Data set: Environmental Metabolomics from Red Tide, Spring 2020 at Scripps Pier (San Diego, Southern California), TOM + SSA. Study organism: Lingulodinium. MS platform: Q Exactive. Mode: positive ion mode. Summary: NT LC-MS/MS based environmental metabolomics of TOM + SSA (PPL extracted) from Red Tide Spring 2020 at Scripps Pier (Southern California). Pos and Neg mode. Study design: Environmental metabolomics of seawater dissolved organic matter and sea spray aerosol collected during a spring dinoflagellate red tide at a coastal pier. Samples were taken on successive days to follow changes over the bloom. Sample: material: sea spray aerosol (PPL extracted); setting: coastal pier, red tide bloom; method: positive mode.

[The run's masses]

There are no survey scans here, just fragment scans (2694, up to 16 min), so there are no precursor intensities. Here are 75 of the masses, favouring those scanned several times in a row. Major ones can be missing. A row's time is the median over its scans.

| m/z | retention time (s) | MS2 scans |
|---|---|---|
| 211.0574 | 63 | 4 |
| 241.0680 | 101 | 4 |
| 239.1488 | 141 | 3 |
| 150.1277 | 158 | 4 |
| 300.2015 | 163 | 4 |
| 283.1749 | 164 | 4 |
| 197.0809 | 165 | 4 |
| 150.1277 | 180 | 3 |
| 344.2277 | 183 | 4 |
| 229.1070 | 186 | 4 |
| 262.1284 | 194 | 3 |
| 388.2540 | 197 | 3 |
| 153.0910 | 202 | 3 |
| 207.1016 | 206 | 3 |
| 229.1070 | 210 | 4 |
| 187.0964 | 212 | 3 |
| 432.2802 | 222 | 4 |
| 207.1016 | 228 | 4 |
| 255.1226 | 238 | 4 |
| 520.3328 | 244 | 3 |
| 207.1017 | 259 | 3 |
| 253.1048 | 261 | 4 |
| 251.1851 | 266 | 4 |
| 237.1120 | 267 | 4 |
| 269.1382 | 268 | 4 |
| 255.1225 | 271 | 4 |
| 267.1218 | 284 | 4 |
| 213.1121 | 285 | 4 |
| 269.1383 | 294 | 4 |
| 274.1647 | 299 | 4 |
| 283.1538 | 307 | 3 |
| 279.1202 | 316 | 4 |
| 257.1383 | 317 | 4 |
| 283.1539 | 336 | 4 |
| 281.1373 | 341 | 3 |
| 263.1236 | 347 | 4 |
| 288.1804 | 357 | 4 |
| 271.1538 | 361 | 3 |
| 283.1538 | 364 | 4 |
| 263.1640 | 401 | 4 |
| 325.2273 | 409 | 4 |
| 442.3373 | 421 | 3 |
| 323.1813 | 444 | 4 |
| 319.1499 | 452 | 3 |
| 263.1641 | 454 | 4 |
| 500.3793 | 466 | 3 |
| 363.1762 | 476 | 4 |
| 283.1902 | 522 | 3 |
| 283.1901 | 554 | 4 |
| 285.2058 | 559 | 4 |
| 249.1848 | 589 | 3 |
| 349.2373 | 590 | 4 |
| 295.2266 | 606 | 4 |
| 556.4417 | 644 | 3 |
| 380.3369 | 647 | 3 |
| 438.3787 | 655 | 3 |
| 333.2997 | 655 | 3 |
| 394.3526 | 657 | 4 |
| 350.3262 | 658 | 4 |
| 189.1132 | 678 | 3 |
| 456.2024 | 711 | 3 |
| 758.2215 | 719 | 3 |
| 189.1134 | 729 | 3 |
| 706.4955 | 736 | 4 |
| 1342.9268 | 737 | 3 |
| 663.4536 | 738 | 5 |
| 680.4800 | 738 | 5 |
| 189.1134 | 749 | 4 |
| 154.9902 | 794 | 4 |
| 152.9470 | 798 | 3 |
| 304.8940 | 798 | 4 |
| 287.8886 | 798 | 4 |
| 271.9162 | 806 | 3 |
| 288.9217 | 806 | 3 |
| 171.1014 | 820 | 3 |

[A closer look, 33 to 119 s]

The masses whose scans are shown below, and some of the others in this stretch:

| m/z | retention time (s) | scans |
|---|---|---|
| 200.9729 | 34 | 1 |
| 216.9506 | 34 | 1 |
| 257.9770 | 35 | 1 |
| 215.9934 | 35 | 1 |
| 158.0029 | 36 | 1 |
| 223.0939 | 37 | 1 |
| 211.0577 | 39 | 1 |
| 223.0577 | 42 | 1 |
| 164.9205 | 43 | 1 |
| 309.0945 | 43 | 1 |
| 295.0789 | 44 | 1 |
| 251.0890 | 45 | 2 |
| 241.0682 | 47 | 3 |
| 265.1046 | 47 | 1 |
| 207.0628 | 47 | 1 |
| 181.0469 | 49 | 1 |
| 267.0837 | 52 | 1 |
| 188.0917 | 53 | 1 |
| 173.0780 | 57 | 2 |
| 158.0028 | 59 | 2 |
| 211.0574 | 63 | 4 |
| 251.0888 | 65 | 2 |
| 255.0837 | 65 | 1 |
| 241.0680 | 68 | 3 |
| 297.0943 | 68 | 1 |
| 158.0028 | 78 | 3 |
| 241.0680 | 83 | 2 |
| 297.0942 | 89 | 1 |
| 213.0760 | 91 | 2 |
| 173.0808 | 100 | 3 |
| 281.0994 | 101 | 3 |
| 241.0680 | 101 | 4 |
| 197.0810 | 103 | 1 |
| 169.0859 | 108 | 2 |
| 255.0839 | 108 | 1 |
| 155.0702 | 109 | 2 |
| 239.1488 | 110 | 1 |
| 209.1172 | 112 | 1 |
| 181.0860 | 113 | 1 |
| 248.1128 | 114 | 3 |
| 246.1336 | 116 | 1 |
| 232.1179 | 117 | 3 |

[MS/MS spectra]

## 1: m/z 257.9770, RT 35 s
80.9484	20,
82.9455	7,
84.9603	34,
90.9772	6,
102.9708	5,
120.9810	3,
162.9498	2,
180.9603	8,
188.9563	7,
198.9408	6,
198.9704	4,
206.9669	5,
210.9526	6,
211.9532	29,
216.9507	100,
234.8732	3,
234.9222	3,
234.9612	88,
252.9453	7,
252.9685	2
Likely inorganic or metal-containing ion.

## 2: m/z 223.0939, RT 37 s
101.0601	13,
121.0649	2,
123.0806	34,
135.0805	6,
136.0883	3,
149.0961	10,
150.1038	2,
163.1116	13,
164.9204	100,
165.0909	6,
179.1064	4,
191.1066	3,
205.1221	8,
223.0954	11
Best ion formula, uncertain: C10H16NaO4+. The call may need more than this one scan.

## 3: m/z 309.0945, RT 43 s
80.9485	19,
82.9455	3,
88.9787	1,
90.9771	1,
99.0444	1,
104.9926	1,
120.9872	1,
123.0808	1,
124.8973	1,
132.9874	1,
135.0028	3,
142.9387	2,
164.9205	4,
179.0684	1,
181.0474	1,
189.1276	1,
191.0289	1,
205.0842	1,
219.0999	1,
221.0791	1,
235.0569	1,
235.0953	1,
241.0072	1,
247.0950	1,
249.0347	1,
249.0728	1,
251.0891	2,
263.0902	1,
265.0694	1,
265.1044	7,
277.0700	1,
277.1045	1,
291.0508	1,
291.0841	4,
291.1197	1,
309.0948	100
Neutral losses: H2O to 291.0841, CO2 to 265.1044. No confident formula. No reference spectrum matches.

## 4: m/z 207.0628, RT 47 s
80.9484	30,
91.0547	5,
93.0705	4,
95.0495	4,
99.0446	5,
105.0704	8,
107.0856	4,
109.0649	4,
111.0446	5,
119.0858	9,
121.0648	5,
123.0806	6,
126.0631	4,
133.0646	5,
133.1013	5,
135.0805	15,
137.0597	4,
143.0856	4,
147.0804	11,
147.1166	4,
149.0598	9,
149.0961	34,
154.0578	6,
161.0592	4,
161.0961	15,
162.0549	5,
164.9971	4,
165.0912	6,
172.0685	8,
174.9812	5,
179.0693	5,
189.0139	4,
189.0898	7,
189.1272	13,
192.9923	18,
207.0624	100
Neutral losses: CO to 179.0693. Best ion formula, uncertain: C9H12NaO4+. This ion alone may not settle the call.

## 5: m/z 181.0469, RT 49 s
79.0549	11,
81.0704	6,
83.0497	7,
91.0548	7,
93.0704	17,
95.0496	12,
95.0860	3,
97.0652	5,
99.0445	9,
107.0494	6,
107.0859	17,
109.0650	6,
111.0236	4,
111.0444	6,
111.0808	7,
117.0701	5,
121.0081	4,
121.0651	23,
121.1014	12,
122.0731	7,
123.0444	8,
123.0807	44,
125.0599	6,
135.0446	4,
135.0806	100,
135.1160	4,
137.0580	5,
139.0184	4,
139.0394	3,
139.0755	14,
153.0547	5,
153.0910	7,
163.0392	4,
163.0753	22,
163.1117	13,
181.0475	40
Best ion formula, uncertain: C7H10NaO4+. Possibly formed in the source.

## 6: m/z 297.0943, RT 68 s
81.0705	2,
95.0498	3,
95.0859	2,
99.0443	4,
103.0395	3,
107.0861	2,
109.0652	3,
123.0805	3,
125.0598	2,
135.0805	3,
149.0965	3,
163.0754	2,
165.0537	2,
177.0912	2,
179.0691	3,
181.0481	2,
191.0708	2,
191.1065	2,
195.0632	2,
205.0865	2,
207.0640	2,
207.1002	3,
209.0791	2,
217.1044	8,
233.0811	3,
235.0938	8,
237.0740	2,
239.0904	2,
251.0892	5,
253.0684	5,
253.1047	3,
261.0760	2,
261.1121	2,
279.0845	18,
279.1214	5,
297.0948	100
Neutral losses: H2O to 279.0845, CO2 to 253.1047, CH2O2 to 251.0892, C2H4O2 to 237.0740. C12H18NaO7+; most likely C12H18O7 as [M+Na]+. No structure assigned.

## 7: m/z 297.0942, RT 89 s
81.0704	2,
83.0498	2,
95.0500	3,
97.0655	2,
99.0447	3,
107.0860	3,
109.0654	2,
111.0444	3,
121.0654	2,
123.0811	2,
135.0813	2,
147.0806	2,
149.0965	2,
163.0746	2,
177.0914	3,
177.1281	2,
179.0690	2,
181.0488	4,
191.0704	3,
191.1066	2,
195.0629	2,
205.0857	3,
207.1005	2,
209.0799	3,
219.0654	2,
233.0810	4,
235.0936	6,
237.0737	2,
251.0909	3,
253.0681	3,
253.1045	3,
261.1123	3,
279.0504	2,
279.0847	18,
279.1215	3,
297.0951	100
Neutral losses: H2O to 279.0847, CO2 to 253.1045, C2H4O2 to 237.0737. C12H18NaO7+; most likely C12H18O7 as [M+Na]+. No structure assigned.

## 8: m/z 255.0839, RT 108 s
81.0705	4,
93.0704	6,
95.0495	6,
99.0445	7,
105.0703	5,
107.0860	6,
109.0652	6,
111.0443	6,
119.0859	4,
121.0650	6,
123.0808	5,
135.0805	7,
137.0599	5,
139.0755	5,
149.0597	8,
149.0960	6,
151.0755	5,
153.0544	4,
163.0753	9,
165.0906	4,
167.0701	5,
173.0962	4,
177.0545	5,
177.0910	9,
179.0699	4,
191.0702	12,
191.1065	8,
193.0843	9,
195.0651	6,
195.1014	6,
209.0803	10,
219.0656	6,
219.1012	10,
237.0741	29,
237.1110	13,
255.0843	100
Neutral losses: H2O to 237.0741. C10H16NaO6+; most likely C10H16O6 as [M+Na]+. No structure assigned.

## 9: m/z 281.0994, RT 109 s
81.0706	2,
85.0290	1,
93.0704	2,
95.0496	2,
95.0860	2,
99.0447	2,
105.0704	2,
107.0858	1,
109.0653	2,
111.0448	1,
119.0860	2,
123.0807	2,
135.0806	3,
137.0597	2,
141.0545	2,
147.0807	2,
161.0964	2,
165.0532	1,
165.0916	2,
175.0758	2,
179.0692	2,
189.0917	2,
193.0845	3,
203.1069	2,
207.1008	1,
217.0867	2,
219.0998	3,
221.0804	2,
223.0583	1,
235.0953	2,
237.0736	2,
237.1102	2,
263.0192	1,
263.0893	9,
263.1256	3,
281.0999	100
C12H18NaO6+; most likely C12H18O6 as [M+Na]+. No structure assigned.

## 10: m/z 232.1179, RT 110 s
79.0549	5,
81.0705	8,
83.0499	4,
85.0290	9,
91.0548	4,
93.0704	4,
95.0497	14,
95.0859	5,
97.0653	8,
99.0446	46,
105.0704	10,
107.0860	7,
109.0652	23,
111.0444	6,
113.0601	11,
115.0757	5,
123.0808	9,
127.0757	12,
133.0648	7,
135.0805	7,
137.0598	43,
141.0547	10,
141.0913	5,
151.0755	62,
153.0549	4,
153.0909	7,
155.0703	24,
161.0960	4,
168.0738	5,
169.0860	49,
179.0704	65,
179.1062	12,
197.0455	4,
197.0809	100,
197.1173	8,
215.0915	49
C10H18NO5+; most likely C10H14O5 as [M+NH4]+. No structure assigned.

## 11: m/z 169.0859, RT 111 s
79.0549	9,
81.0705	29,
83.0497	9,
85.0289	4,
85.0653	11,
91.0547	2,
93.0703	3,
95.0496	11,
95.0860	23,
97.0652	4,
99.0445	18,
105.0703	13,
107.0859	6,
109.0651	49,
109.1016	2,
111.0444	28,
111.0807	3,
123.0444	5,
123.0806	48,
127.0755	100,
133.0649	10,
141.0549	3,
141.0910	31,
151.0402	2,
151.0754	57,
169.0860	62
The ion is C9H13O3+.

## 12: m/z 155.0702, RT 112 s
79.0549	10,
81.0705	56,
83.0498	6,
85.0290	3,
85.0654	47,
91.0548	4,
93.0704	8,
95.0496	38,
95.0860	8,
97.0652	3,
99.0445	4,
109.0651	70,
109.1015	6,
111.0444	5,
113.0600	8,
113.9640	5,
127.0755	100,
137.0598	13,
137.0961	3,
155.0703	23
The ion is C8H11O3+.

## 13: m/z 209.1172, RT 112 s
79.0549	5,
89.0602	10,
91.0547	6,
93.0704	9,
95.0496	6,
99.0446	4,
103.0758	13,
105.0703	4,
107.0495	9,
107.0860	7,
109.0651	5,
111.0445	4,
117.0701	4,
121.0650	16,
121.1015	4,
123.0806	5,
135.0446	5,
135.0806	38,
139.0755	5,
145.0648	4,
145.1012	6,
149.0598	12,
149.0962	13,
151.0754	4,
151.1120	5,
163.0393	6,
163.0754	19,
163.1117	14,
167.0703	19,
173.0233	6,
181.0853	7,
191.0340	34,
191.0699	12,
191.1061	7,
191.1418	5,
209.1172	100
The ion is C12H17O3+.

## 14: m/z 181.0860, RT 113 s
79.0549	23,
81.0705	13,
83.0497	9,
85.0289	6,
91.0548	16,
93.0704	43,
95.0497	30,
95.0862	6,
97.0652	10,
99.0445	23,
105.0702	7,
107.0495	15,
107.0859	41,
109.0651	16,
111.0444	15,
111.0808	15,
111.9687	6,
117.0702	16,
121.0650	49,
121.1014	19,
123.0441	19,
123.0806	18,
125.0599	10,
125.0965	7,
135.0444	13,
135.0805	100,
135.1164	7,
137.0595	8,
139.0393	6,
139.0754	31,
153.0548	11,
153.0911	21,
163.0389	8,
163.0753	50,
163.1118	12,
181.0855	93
The ion is C10H13O3+.

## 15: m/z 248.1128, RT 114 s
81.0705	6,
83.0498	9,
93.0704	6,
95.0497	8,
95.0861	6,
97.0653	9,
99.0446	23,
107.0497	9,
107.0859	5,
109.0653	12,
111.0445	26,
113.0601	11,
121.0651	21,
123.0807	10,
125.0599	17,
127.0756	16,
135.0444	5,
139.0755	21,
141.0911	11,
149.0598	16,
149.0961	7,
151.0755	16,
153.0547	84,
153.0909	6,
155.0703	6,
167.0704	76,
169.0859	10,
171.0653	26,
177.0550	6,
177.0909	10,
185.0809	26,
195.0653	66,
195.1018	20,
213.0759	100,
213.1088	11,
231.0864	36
C10H18NO6+; most likely C10H14O6 as [M+NH4]+. No structure assigned.

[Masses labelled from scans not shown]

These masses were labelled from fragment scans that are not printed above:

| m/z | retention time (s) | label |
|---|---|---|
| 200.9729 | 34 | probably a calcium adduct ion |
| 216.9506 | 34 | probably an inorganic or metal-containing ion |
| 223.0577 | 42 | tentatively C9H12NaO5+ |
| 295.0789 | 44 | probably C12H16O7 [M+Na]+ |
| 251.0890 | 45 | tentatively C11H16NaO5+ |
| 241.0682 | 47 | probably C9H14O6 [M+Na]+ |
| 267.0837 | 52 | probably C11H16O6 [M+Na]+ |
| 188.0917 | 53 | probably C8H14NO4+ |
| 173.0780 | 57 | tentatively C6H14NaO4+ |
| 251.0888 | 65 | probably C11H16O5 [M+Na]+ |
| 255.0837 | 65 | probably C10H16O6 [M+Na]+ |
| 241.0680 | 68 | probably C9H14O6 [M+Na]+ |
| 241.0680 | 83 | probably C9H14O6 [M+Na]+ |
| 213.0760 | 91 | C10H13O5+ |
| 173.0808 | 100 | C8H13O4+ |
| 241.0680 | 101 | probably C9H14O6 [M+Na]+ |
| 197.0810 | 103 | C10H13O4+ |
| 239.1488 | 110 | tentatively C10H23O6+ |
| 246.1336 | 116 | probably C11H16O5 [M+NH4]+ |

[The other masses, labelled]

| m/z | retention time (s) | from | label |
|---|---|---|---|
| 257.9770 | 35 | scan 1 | probably an inorganic or metal-containing ion |
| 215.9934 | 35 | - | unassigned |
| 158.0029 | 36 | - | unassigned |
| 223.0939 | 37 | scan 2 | tentatively C10H16NaO4+ |
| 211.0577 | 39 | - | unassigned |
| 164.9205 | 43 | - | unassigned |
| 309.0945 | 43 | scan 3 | unassigned |
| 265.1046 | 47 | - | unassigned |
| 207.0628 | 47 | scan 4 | tentatively C9H12NaO4+ |
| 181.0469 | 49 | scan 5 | tentatively C7H10NaO4+ |
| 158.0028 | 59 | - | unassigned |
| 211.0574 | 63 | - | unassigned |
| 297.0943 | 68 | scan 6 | probably C12H18O7 [M+Na]+ |
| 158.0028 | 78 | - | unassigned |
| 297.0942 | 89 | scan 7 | probably C12H18O7 [M+Na]+ |
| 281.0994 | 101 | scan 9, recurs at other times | probably C12H18O6 [M+Na]+ (perhaps background, or a peak's tail) |
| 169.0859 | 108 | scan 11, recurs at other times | C9H13O3+ (perhaps background, or a peak's tail) |
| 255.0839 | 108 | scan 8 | probably C10H16O6 [M+Na]+ |
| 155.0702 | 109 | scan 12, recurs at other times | C8H11O3+ (perhaps background, or a peak's tail) |
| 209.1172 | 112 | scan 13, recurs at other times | C12H17O3+ (perhaps background, or a peak's tail) |
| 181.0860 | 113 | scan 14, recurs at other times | C10H13O3+ (perhaps background, or a peak's tail) |
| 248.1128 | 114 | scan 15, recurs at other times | probably C10H14O6 [M+NH4]+ (perhaps background, or a peak's tail) |
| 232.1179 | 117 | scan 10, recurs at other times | probably C10H14O5 [M+NH4]+ (perhaps background, or a peak's tail) |